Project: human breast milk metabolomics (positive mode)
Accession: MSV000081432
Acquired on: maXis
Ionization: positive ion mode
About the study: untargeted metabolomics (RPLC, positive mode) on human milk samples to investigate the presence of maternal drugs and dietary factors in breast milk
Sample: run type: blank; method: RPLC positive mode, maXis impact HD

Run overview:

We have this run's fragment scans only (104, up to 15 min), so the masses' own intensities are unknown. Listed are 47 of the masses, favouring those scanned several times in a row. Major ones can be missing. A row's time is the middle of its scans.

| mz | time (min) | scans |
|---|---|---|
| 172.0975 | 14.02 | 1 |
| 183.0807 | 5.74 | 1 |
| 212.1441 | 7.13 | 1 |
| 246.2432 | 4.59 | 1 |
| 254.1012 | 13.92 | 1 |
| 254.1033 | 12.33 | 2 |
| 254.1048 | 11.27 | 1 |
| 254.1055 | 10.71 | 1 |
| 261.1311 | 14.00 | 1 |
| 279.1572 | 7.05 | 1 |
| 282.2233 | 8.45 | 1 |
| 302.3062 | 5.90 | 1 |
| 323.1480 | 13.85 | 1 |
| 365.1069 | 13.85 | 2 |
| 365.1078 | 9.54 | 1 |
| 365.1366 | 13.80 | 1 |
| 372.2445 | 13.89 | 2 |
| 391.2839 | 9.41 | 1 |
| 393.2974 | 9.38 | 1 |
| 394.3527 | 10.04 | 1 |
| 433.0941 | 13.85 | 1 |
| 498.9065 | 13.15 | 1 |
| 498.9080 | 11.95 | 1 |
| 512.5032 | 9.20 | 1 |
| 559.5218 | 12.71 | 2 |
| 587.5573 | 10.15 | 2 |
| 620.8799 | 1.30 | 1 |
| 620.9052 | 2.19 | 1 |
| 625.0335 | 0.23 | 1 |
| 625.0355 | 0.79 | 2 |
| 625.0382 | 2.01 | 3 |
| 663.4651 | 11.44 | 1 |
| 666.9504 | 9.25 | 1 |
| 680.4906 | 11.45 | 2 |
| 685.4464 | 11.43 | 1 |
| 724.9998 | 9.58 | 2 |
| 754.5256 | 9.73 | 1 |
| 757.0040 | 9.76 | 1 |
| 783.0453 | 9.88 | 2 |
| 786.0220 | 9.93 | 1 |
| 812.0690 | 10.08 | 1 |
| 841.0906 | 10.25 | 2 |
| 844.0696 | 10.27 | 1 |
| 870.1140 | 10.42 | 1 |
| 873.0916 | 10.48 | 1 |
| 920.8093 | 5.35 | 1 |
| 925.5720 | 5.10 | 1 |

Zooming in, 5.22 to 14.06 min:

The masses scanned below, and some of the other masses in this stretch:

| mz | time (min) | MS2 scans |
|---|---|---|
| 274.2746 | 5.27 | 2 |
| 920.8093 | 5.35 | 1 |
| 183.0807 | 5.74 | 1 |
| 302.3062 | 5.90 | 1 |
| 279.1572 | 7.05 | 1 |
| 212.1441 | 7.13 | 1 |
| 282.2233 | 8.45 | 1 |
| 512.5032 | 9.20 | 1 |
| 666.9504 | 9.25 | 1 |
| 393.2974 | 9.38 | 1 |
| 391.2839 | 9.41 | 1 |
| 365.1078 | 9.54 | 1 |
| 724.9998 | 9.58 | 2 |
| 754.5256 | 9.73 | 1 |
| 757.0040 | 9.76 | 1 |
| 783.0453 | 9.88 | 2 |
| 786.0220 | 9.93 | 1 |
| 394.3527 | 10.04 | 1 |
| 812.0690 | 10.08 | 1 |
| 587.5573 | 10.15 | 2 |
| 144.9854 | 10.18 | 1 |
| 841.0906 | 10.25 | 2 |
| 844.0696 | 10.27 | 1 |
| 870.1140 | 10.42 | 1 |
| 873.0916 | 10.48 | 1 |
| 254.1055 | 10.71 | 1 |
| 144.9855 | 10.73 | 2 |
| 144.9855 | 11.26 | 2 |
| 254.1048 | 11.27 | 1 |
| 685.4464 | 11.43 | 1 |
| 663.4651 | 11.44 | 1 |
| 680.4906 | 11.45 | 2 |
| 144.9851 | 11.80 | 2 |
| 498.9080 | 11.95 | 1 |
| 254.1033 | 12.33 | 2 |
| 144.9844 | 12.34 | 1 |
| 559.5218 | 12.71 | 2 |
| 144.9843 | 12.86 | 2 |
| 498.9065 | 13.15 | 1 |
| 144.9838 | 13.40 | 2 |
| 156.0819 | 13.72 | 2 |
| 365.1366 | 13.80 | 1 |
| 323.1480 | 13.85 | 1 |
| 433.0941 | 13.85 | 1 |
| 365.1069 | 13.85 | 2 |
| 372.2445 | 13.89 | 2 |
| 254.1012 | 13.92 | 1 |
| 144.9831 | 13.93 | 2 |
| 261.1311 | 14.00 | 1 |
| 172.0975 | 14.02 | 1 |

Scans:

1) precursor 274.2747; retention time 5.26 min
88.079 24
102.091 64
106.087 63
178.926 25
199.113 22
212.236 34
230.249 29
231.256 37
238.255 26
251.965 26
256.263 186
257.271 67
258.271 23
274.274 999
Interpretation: Best ion formula, uncertain: C16H36NO2+.
Peak assignments: 102.091 C5H12NO+; 106.087 C4H12NO2+; 212.236 C14H30N+ loss of C2H6O2; 230.249 C14H32NO+ loss of C2H4O; 238.255 C16H32N+ loss of 2 H2O; 256.263 C16H34NO+ loss of H2O; 274.274 C16H36NO2+ (precursor)
Structure candidates, most likely first: Palmitic acid, CCCCCCCCCCCCCCCC(=O)O as [M+NH4]+, p=0.25; Lauryldiethanolamine, CCCCCCCCCCCCN(CCO)CCO as [M+H]+, p=0.06; other, p=0.69

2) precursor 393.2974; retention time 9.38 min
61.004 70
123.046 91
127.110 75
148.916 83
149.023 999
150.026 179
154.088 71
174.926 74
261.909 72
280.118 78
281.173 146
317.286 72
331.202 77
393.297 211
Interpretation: Best ion formula, uncertain: C22H42NaO4+. This spectrum alone may not be enough to confirm it.

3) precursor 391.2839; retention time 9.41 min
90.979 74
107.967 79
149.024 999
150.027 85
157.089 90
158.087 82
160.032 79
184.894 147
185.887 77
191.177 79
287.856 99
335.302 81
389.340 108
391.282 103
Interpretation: Best ion formula, uncertain: C24H39O4+. Likely class: Benzene and substituted derivatives.
Peak assignments: 149.024 C8H5O3+; 391.282 C24H39O4+ (precursor)

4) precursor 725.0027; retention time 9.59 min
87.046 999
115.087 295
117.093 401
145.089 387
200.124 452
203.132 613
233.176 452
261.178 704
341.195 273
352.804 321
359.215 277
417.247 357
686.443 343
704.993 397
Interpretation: Losses from the precursor: HF to 704.993. Low-mass fragments fit 115.087 C5H11N2O+, 87.046 C4H7O2+. Formula: undetermined. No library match.

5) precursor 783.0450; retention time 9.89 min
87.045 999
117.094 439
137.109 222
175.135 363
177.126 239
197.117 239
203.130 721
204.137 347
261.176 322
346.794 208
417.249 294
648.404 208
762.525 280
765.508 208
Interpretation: Low-mass fragments fit 137.109 C8H13N2+, 87.045 C4H7O2+. Formula: undetermined. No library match.

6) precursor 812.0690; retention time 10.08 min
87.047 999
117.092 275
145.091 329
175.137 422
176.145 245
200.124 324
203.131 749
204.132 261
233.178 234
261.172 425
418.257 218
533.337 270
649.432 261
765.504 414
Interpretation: Formula: undetermined. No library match.

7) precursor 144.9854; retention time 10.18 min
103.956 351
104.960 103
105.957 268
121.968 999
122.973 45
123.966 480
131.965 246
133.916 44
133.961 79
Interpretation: Likely inorganic or metal-containing ion.

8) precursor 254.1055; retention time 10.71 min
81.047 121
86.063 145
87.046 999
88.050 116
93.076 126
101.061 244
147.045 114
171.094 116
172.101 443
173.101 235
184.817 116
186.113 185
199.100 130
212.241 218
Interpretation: Low-mass fragments fit 101.061 C5H9O2+, 87.046 C4H7O2+. Formula: undetermined. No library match.

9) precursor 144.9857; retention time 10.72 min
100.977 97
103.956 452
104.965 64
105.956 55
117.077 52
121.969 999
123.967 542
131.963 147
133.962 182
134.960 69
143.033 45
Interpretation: Likely inorganic or metal-containing ion.

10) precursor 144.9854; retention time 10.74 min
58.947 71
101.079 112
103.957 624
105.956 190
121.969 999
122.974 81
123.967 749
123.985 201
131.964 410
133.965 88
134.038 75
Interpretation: Likely inorganic or metal-containing ion.

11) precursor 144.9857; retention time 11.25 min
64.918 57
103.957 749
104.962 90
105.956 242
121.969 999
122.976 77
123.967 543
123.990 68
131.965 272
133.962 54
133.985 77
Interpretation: Likely inorganic or metal-containing ion.

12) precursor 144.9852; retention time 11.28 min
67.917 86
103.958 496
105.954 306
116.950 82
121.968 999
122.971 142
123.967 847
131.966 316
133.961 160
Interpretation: Likely inorganic or metal-containing ion.

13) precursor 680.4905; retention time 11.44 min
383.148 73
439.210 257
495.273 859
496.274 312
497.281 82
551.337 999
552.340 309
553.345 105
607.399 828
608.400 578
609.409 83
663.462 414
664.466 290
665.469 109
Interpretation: Losses from the precursor: NH3 to 663.462. Formula candidates: C37H71NNaO6S+, score 0.10. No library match.

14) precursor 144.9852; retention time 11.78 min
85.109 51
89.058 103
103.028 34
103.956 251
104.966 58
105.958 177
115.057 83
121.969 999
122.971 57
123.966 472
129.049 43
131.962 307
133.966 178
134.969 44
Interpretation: Likely inorganic or metal-containing ion.

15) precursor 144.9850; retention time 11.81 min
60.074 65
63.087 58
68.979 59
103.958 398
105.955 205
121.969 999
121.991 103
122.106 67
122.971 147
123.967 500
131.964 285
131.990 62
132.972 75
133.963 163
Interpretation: Likely inorganic or metal-containing ion.

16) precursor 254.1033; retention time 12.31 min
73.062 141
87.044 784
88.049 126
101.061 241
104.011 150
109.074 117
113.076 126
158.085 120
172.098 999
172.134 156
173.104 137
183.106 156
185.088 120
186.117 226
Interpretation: Low-mass fragments fit 101.061 C5H9O2+, 87.044 C4H7O2+. Formula: undetermined. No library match.

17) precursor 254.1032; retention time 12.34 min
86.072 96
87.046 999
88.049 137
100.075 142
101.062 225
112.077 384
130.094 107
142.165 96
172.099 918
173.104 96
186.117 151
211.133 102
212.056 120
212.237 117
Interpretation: Losses from the precursor: C3H6 to 212.056. Formula candidates: C12H16NO5+, score 0.62. Under C12H16NO5+: fragments: 212.056 C9H10NO5+, 172.099 C8H14NO3+, 112.077 C6H10NO+, 100.075 C5H10NO+, 87.046 C4H7O2+. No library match.

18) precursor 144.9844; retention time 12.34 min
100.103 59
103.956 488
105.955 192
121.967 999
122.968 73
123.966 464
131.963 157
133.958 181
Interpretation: Likely inorganic or metal-containing ion.

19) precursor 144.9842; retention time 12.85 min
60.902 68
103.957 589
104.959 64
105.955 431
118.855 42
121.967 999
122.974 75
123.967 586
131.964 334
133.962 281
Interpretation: Likely inorganic or metal-containing ion.

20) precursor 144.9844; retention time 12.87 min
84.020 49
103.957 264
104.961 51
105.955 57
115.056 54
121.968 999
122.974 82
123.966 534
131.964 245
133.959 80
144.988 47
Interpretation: Likely inorganic or metal-containing ion.

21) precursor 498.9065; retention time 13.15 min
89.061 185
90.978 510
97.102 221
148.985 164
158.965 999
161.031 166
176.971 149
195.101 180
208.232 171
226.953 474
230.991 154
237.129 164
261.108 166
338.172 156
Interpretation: Low-mass fragments fit 97.102 C7H13+, 89.061 C4H9O2+. Formula: undetermined. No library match.

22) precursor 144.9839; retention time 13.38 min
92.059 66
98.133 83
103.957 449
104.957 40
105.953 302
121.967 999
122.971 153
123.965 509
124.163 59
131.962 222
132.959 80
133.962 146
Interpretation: Likely inorganic or metal-containing ion.

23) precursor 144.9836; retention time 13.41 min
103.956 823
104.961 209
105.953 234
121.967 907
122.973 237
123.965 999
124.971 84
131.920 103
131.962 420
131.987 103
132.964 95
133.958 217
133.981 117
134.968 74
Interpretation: Likely inorganic or metal-containing ion.

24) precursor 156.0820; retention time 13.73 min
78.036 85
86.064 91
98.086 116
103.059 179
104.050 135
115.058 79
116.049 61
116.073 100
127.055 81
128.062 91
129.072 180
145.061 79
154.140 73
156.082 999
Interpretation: Best ion formula, uncertain: C11H10N+.

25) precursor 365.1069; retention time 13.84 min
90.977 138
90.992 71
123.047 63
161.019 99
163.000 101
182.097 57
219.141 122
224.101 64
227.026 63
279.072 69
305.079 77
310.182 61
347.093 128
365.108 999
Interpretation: Best ion formula, uncertain: C12H22NaO11+. A better scan would help confirm this.

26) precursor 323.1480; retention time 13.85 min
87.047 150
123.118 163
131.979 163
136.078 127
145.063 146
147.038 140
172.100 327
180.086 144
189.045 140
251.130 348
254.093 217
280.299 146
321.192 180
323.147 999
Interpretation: Low-mass fragments fit 123.118 C9H15+. Formula: undetermined. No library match.

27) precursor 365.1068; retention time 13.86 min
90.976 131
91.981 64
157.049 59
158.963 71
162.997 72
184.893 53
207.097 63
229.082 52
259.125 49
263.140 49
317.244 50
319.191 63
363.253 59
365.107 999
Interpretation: Best ion formula, uncertain: C12H22NaO11+. A better scan would help confirm this.

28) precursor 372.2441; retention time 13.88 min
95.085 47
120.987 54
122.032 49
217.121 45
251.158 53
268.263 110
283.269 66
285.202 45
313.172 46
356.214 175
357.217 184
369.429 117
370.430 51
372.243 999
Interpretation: Best ion formula, uncertain: C25H30N3+.

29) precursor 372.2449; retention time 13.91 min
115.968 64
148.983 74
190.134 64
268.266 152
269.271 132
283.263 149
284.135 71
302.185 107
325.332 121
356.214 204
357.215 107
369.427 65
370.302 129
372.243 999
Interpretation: Best ion formula, uncertain: C25H30N3+. A better scan would help confirm this.

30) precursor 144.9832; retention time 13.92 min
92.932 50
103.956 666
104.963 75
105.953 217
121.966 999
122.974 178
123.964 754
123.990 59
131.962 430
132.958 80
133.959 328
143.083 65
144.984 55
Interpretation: Likely inorganic or metal-containing ion.

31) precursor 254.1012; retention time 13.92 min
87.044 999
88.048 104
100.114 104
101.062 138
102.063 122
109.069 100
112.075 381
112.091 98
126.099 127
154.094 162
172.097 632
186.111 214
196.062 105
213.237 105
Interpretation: [M+Na]+ of C10H17NO5; best candidate, uncertain: 2-[acetyl(2-acetyloxyethyl)amino]ethyl acetate, CC(=O)OCCN(CCOC(C)=O)C(C)=O. A better scan would help confirm this.
Peak assignments: 87.044 C4H7O2+; 100.114 C6H14N+; 172.097 C8H14NO3+ loss of C2H3NaO2
Structure candidates for C10H17NO5 [M+Na]+, most likely first: 2-[acetyl(2-acetyloxyethyl)amino]ethyl acetate, CC(=O)OCCN(CCOC(C)=O)C(C)=O, p=0.59; other, p=0.41

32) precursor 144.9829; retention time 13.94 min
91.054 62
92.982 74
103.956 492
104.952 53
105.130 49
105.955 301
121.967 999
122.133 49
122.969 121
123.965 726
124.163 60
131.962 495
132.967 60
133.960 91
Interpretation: Likely inorganic or metal-containing ion.

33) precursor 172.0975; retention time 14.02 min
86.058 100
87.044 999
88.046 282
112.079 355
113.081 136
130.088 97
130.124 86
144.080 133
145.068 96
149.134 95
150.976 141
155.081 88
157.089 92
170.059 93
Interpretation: Best ion formula, uncertain: C8H14NO3+.
Peak assignments: 87.044 C4H7O2+ loss of C4H7NO; 130.088 C6H12NO2+ loss of C2H2O

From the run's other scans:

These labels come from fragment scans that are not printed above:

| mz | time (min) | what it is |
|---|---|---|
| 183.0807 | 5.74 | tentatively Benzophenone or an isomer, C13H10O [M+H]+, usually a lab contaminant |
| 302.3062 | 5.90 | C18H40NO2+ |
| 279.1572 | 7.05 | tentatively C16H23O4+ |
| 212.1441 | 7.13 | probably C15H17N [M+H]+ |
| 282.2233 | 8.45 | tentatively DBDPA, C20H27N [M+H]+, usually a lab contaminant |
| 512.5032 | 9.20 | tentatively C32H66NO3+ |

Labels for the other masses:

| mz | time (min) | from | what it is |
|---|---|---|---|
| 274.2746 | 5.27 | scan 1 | tentatively C16H36NO2+ |
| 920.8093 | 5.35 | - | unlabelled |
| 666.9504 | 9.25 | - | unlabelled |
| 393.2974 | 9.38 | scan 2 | tentatively C22H42NaO4+ |
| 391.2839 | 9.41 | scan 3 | tentatively C24H39O4+ |
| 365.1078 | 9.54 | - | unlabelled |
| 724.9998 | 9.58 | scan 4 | unlabelled |
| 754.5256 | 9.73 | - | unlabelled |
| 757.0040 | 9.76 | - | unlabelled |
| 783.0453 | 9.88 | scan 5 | unlabelled |
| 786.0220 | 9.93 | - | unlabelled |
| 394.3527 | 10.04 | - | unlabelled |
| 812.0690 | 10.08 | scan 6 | unlabelled |
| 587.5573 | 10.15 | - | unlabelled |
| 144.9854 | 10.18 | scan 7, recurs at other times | probably an inorganic or metal-containing ion (perhaps background, or a peak's tail) |
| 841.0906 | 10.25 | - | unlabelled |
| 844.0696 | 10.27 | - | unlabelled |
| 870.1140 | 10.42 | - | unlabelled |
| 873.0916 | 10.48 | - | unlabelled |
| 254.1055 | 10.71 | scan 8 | unlabelled |
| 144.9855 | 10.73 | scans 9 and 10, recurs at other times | probably an inorganic or metal-containing ion (perhaps background, or a peak's tail) |
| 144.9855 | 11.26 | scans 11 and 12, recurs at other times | probably an inorganic or metal-containing ion (perhaps background, or a peak's tail) |
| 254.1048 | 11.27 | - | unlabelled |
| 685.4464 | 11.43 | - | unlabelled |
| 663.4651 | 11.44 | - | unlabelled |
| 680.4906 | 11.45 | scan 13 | unlabelled |
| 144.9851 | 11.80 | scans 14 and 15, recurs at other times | probably an inorganic or metal-containing ion (perhaps background, or a peak's tail) |
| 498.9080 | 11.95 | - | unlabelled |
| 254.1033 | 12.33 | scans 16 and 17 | unlabelled |
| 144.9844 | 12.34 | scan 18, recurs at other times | probably an inorganic or metal-containing ion (perhaps background, or a peak's tail) |
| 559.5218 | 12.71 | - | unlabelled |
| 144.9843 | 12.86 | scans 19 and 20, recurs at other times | probably an inorganic or metal-containing ion (perhaps background, or a peak's tail) |
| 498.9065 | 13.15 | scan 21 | unlabelled |
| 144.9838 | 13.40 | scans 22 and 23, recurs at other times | probably an inorganic or metal-containing ion (perhaps background, or a peak's tail) |
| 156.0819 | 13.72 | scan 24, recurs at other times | tentatively C11H10N+ (perhaps background, or a peak's tail) |
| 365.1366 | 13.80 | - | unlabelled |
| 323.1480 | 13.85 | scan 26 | unlabelled |
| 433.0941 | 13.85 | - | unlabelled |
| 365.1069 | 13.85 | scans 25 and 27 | tentatively C12H22NaO11+ |
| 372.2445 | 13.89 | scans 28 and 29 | tentatively C25H30N3+ |
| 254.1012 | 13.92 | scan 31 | tentatively 2-[acetyl(2-acetyloxyethyl)amino]ethyl acetate, C10H17NO5 [M+Na]+, usually a lab contaminant |
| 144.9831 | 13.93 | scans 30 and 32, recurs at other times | probably an inorganic or metal-containing ion (perhaps background, or a peak's tail) |
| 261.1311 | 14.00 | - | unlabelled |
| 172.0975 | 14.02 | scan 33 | tentatively C8H14NO3+ |